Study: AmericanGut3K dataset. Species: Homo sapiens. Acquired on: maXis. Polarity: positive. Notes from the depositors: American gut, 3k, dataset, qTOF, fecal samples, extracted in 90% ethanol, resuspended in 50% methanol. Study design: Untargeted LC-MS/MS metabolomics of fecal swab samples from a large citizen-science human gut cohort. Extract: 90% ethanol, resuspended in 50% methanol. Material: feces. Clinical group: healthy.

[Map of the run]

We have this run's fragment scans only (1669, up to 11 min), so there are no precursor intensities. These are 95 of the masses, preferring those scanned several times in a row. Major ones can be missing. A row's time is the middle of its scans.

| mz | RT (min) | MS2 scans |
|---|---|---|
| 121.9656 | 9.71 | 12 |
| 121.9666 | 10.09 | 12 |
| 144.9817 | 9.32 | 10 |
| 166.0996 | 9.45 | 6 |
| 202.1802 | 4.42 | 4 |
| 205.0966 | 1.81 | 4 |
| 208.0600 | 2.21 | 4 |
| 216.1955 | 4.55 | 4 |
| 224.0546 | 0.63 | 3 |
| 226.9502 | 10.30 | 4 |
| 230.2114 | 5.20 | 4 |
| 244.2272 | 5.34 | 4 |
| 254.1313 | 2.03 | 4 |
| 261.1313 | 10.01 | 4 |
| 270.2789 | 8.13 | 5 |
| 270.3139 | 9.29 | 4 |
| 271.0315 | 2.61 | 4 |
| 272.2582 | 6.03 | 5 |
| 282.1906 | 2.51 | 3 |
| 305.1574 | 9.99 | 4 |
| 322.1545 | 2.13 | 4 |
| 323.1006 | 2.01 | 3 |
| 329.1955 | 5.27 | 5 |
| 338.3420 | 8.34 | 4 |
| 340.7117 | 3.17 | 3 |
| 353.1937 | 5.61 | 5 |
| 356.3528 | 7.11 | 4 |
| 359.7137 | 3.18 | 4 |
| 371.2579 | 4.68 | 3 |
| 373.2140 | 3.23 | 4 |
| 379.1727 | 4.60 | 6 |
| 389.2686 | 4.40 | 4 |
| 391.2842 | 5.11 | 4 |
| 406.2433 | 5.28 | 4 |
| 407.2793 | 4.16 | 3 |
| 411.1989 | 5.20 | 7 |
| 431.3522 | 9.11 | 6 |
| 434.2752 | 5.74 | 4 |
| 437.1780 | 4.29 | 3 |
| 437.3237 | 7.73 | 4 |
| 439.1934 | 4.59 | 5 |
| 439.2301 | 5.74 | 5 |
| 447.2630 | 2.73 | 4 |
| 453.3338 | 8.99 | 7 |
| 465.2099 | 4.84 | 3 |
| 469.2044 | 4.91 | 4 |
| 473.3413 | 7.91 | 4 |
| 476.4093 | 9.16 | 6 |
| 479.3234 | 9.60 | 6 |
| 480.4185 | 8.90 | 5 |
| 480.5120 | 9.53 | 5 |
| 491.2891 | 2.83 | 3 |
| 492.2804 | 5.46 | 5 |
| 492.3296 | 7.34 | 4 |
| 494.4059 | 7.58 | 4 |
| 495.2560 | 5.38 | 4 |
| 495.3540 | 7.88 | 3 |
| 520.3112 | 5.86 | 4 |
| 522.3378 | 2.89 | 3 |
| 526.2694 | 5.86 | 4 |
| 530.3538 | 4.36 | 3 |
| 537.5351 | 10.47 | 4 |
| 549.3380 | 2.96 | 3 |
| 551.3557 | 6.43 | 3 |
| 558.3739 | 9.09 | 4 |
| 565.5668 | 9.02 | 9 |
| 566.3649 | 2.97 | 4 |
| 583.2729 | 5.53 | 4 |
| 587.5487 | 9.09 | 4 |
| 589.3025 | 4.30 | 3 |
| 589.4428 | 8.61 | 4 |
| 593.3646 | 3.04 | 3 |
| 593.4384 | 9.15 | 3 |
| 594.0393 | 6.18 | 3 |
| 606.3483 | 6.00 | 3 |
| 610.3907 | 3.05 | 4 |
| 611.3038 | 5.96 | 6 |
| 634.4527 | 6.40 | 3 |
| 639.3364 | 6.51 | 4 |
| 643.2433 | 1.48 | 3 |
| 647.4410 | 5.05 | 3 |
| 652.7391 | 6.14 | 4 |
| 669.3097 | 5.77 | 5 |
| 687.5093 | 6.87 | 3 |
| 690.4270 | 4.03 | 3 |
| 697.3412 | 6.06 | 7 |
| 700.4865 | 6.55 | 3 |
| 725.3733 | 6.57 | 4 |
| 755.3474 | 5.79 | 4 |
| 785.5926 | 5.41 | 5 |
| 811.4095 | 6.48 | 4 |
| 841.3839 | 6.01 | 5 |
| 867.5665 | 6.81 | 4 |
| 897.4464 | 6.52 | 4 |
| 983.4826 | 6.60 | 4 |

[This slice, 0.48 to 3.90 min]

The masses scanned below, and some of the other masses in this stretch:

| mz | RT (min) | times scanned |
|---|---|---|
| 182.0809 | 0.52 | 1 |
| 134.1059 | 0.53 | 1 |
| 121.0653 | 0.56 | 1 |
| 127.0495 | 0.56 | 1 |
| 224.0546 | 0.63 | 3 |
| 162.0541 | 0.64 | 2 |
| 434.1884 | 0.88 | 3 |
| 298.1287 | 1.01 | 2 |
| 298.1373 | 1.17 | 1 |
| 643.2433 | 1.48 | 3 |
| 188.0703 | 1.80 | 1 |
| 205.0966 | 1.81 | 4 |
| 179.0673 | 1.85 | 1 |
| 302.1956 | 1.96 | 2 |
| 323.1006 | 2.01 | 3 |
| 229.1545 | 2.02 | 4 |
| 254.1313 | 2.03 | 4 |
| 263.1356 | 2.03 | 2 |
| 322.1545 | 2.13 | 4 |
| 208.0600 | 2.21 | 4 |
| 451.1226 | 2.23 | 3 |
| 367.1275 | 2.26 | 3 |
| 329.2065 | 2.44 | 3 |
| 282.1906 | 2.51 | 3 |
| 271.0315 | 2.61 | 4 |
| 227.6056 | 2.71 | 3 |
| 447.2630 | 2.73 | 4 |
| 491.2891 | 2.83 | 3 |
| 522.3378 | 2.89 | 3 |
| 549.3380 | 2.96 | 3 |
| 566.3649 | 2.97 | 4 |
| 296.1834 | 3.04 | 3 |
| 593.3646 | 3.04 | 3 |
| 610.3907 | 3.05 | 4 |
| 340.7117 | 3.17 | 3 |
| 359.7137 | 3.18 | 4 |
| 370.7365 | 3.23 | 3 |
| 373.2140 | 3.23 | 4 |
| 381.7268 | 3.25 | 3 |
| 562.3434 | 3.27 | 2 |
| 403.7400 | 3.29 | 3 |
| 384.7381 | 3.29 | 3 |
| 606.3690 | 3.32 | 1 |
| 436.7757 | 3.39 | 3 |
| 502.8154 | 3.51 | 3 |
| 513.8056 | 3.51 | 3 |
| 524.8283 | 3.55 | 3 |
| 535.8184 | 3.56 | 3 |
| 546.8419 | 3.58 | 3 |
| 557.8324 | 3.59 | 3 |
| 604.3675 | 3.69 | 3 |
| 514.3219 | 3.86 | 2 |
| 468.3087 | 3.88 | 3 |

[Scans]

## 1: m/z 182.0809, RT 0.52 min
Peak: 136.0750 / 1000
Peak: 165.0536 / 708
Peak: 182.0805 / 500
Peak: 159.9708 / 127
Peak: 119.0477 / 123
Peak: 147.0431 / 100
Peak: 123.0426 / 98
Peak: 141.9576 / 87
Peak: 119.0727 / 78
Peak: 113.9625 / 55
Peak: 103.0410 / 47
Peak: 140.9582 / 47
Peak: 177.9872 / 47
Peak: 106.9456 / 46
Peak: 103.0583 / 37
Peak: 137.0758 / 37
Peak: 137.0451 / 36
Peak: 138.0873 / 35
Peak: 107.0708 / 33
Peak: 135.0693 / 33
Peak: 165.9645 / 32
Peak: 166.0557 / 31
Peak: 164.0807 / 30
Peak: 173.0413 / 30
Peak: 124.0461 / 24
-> Best structure, with high confidence: Tyrosine, NC(Cc1ccc(O)cc1)C(=O)O (C9H11NO3, [M+H]+). (p = 0.91). Class: Carboxylic acids and derivatives. This scan alone may not settle the call.
Candidates for C9H11NO3 [M+H]+, with the chance of each:
- Tyrosine, NC(Cc1ccc(O)cc1)C(=O)O (91%)
- not listed (9%)
Peaks:
- 136.0750 = C8H10NO+ tyrosine immonium
- 147.0431 = C9H7O2+ (loss of H2O + NH3)
- 165.0536 = C9H9O3+ (loss of NH3)
- 182.0805 = C9H12NO3+ (precursor)

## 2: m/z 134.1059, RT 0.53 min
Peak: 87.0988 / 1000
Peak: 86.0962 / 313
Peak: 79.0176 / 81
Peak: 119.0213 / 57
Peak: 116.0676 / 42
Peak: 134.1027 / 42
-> Small ions: 86.0962 C5H12N+.

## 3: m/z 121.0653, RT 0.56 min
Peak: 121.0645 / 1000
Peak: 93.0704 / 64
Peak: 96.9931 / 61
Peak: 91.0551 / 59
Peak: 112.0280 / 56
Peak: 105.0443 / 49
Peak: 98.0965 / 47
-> Composition C8H9O+; not identified further. This scan alone may not settle the call.

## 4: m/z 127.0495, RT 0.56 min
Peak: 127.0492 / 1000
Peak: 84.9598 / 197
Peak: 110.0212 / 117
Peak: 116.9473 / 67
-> Ion formula probably C5H7N2O2+.

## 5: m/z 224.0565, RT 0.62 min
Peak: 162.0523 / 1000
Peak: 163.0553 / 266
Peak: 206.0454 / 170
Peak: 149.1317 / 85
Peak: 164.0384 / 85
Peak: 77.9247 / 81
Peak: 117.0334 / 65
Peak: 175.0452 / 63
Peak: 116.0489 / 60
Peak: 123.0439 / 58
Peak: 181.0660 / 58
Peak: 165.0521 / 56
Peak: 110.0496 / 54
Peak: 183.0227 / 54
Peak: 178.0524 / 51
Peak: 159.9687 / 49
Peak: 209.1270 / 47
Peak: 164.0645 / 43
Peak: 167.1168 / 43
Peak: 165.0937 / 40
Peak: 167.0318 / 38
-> Composition C10H10NO5+; not identified further. This scan alone may not settle the call.

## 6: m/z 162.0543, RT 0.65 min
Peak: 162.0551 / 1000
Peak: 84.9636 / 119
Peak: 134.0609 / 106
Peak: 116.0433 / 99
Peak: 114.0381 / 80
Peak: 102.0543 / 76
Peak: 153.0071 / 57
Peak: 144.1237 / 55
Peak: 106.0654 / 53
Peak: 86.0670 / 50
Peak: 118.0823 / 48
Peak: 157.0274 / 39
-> Ion formula probably C9H8NO2+. This scan alone may not settle the call.

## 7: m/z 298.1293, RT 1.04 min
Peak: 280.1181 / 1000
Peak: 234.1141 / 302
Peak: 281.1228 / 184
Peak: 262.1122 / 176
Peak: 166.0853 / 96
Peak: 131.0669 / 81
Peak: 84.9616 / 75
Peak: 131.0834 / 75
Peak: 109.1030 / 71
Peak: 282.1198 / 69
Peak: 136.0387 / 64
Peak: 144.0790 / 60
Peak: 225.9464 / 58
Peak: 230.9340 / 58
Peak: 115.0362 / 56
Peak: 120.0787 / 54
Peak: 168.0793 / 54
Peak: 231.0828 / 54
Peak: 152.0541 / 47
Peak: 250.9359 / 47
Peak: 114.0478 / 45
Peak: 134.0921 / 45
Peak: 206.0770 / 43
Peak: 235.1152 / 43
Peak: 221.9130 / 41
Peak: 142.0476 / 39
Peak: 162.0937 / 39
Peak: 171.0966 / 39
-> Ion formula probably C14H20NO6+. (p = 0.80).
Peaks:
- 136.0387 = C7H6NO2+ (loss of C7H14O4)
- 152.0541 = C4H10NO5+ (loss of C10H10O)
- 166.0853 = C9H12NO2+ (loss of C5H8O4)
- 280.1181 = C14H18NO5+ (loss of H2O)

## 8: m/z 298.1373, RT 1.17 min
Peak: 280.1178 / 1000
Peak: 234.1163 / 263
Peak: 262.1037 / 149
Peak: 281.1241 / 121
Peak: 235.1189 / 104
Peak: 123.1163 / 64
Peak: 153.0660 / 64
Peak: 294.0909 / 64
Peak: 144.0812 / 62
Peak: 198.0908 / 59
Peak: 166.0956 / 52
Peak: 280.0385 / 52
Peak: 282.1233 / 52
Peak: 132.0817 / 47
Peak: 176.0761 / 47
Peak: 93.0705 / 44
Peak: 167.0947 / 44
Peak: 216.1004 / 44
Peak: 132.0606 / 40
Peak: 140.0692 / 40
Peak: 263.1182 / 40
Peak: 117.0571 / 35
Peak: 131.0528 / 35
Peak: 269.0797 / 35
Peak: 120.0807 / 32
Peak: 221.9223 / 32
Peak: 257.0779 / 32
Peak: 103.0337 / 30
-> Small ions: 144.0812 C10H10N+.

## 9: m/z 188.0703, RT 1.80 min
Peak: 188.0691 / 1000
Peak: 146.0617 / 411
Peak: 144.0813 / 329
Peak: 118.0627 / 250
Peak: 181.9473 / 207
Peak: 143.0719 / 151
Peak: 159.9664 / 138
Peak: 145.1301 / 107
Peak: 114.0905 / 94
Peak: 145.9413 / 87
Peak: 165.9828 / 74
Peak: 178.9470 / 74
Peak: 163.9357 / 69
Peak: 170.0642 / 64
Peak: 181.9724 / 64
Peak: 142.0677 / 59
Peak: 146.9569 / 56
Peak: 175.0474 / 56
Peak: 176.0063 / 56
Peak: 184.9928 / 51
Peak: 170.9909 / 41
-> Composition C11H10NO2+; not identified further.

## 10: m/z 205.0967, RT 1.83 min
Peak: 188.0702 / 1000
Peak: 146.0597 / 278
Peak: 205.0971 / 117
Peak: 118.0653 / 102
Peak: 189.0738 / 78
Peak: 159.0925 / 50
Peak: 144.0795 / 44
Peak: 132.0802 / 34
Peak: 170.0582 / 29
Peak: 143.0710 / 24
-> Level 2: Tryptophan | C11H12N2O2 | [M+H]+ | C(=O)(O)C(N)Cc1c[nH]c2ccccc12 Alternative with the same formula: O=C(O)CNCc1c[nH]c2ccccc12. Belongs to Organoheterocyclic compounds > Indoles and derivatives.
Peaks:
- 118.0653 = C8H8N+ (loss of C3H5NO2)
- 132.0802 = C9H10N+ (loss of C2H3NO2)
- 144.0795 = C10H10N+ (loss of CH3NO2)
- 146.0597 = C9H8NO+ (loss of C2H5NO)
- 188.0702 = C11H10NO2+ (loss of NH3)
- 205.0971 = C11H13N2O2+ (precursor)

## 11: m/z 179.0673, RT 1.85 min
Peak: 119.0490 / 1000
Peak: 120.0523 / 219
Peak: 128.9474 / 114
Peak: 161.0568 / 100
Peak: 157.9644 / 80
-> Ion formula probably C8H12NaO3+. Another ion of the same compound would help confirm this. (p = 0.72).
Peaks:
- 119.0490 = C8H7O+
- 161.0568 = C8H10NaO2+ (loss of H2O)

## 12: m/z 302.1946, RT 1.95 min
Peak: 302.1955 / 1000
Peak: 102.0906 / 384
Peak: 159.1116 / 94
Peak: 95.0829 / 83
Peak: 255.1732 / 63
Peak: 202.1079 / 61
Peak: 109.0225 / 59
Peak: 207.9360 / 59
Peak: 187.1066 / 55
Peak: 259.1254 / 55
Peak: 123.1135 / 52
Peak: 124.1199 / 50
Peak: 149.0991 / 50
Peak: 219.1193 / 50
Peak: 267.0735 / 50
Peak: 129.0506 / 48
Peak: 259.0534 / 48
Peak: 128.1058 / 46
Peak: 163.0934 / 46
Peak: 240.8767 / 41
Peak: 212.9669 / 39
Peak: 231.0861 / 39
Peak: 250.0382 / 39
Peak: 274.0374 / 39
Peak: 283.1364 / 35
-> Composition C15H28NO5+; not identified further. This scan alone may not settle the call.

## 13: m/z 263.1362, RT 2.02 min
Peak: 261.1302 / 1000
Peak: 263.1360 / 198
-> Ion formula probably C12H20N2NaO3+. Another ion of the same compound would help confirm this.

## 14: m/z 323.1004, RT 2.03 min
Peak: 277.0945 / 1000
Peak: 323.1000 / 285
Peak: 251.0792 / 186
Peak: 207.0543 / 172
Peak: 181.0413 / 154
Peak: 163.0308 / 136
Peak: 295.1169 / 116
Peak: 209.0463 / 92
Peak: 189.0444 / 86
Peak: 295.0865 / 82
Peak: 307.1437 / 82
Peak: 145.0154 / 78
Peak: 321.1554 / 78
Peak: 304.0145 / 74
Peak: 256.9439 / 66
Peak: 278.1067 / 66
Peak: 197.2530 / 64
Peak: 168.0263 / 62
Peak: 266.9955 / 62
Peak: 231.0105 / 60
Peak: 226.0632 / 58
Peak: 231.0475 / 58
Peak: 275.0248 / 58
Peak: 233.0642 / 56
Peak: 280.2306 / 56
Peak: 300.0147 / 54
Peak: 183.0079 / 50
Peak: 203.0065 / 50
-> Ion formula probably C18H15N2O4+. This scan alone may not settle the call.

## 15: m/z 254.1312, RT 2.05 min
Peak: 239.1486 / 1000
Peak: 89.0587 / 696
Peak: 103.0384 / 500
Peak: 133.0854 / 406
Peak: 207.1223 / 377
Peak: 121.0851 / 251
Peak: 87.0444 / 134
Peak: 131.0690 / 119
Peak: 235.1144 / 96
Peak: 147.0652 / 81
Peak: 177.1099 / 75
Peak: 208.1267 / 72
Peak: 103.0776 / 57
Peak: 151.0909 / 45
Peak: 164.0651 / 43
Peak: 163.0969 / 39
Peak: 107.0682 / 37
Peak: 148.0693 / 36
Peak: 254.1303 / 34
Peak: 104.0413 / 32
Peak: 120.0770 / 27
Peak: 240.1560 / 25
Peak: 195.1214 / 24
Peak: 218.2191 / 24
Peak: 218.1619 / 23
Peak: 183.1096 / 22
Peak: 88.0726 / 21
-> Not annotated.

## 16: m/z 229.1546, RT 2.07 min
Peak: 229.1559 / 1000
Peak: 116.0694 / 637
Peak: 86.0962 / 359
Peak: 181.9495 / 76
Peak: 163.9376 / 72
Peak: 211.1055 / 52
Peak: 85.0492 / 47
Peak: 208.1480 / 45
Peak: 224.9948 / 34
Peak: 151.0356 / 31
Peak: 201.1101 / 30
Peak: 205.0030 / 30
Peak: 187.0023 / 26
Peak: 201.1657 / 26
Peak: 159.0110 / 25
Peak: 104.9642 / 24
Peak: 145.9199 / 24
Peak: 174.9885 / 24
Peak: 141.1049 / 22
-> Ranked ion formulas (unconfirmed): C11H21N2O3+, score 0.17. Small ions: 116.0694 C5H10NO2+, 86.0962 C5H12N+.

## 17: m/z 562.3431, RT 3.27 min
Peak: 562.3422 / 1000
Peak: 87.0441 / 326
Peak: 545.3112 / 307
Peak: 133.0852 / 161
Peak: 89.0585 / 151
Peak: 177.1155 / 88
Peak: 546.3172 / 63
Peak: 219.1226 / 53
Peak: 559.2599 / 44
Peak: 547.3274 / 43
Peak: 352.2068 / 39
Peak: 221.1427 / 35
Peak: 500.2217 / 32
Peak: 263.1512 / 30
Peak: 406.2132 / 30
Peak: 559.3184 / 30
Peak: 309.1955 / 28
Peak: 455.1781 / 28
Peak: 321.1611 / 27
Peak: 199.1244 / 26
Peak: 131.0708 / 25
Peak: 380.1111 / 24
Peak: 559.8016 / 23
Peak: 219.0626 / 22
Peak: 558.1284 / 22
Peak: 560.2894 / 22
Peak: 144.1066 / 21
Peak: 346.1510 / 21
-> Composition C24H52NO13+; not identified further. (p = 1.00). Class: Organooxygen compounds.
Peaks:
- 87.0441 = C4H7O2+
- 89.0585 = C4H9O2+
- 131.0708 = C6H11O3+
- 133.0852 = C6H13O3+
- 219.1226 = C10H19O5+
- 562.3422 = C24H52NO13+ (precursor)

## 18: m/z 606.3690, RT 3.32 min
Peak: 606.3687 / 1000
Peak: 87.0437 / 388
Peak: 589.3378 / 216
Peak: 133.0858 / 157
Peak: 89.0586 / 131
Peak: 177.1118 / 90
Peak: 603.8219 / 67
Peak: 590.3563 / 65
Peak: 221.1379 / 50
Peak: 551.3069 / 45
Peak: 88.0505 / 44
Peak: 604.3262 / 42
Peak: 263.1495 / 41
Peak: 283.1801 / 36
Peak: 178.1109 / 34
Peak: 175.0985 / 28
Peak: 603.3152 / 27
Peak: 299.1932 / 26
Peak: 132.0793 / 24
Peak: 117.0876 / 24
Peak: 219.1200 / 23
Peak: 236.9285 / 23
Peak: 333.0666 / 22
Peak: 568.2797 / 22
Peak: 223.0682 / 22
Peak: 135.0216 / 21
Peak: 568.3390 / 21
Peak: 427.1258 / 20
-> Ion C26H56NO14+, likely [M+NH4]+ of C26H52O14; structure open. (p = 0.92).
Candidates for C26H52O14 [M+NH4]+, with the chance of each:
- CC(=O)OCCOCCOCCOCCOCCOCCOCCOCCOCCOCCOCCOCCO (in silico) (18%)
- COC(=O)CCOCCOCCOCCOCCOCCOCCOCCOCCOCCOCCOCCO (4%)
- not listed (78%)
Peaks:
- 87.0437 = C4H7O2+
- 89.0586 = C4H9O2+
- 133.0858 = C6H13O3+
- 221.1379 = C10H21O5+
- 263.1495 = C12H23O6+
- 333.0666 = C9H17O13+
- 606.3687 = C26H56NO14+ (precursor)

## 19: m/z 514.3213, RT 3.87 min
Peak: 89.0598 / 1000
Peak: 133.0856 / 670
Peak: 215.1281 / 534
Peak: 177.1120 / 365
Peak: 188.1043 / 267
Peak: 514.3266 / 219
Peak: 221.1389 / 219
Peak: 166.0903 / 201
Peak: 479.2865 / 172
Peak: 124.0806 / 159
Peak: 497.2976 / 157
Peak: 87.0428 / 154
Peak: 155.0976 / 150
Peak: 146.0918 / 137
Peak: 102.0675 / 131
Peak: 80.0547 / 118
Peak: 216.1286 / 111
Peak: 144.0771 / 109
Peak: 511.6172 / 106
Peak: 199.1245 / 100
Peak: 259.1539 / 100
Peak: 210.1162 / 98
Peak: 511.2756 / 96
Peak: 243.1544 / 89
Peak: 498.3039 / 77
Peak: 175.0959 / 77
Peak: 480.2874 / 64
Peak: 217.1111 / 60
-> Ion C23H48NO11+, likely [M+NH4]+ of C23H44O11; structure open. (p = 0.90).
Candidates for C23H44O11 [M+NH4]+, with the chance of each:
- O=C(O)CCCCCCCC(=O)OCCOCCOCCOCCOCCOCCOCCO (in silico) (18%)
- not listed (82%)
Peaks:
- 89.0598 = C4H9O2+
- 133.0856 = C6H13O3+
- 175.0959 = C8H15O4+
- 215.1281 = C11H19O4+
- 221.1389 = C10H21O5+
- 259.1539 = C13H23O5+
- 479.2865 = C23H43O10+ (loss of H2O + NH3)
- 497.2976 = C23H45O11+ (loss of NH3)
- 514.3266 = C23H48NO11+ (precursor)

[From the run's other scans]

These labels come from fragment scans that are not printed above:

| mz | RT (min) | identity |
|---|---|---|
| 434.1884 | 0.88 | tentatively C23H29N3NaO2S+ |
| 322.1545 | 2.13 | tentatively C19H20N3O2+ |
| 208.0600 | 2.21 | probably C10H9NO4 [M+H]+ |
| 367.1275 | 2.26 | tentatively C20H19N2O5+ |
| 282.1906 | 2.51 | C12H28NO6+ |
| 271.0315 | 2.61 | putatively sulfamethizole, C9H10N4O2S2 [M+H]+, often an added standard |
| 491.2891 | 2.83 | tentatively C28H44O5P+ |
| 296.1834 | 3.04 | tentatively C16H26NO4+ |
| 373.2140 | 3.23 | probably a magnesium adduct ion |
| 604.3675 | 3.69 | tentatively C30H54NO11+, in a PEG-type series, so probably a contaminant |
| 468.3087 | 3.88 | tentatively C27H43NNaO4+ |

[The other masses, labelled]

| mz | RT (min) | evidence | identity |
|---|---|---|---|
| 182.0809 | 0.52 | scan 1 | likely Tyrosine, C9H11NO3 [M+H]+ |
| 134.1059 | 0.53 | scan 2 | unassigned |
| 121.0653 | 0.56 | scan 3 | probably C8H9O+ |
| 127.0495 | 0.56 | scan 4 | tentatively C5H7N2O2+ |
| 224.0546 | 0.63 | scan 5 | probably C10H10NO5+ |
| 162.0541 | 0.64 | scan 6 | tentatively C9H8NO2+ |
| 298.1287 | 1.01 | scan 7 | tentatively C14H20NO6+ |
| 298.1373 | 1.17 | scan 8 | unassigned |
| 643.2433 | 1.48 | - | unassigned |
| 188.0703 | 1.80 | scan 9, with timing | probably [M+H-NH3]+ of the molecule that gives 205.0966 (putatively Tryptophan or an isomer) |
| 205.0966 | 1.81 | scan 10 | putatively Tryptophan or an isomer, C11H12N2O2 [M+H]+ |
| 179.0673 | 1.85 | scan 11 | tentatively C8H12NaO3+ |
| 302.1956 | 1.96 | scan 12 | probably C15H28NO5+ |
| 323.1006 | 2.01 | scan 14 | tentatively C18H15N2O4+ |
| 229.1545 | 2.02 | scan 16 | unassigned |
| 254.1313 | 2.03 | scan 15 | unassigned |
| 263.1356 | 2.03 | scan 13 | tentatively C12H20N2NaO3+ |
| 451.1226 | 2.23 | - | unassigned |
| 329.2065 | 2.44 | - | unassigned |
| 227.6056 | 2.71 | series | probably an ethoxylated polymer, in a series with steps of C2H4O |
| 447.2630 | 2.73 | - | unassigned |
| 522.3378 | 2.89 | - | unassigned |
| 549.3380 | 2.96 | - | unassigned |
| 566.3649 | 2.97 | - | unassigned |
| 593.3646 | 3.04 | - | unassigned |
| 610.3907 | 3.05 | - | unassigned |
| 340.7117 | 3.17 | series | probably an ethoxylated polymer, in a series with steps of C2H4O |
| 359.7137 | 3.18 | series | probably an ethoxylated polymer, in a series with steps of C2H4O |
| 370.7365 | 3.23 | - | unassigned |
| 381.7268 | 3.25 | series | probably an ethoxylated polymer, in a series with steps of C2H4O |
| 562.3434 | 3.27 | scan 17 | C24H52NO13+ |
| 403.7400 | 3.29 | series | probably an ethoxylated polymer, in a series with steps of C2H4O |
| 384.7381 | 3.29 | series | probably an ethoxylated polymer, in a series with steps of C2H4O |
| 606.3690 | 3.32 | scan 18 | probably C26H52O14 [M+NH4]+ |
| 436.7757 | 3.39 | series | probably an ethoxylated polymer, in a series with steps of C2H4O |
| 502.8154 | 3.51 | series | probably an ethoxylated polymer, in a series with steps of C2H4O |
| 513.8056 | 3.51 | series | probably an ethoxylated polymer, in a series with steps of C2H4O |
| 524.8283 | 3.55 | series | probably an ethoxylated polymer, in a series with steps of C2H4O |
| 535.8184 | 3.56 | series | probably an ethoxylated polymer, in a series with steps of C2H4O |
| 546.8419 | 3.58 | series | probably an ethoxylated polymer, in a series with steps of C2H4O |
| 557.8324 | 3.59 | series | probably an ethoxylated polymer, in a series with steps of C2H4O |
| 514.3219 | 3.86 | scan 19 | probably C23H44O11 [M+NH4]+ |

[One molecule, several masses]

- At 1.81 min, 2 masses probably come from one molecule, putatively Tryptophan or an isomer (C11H12N2O2): 205.0966 [M+H]+ and 188.0703 [M+H-NH3]+.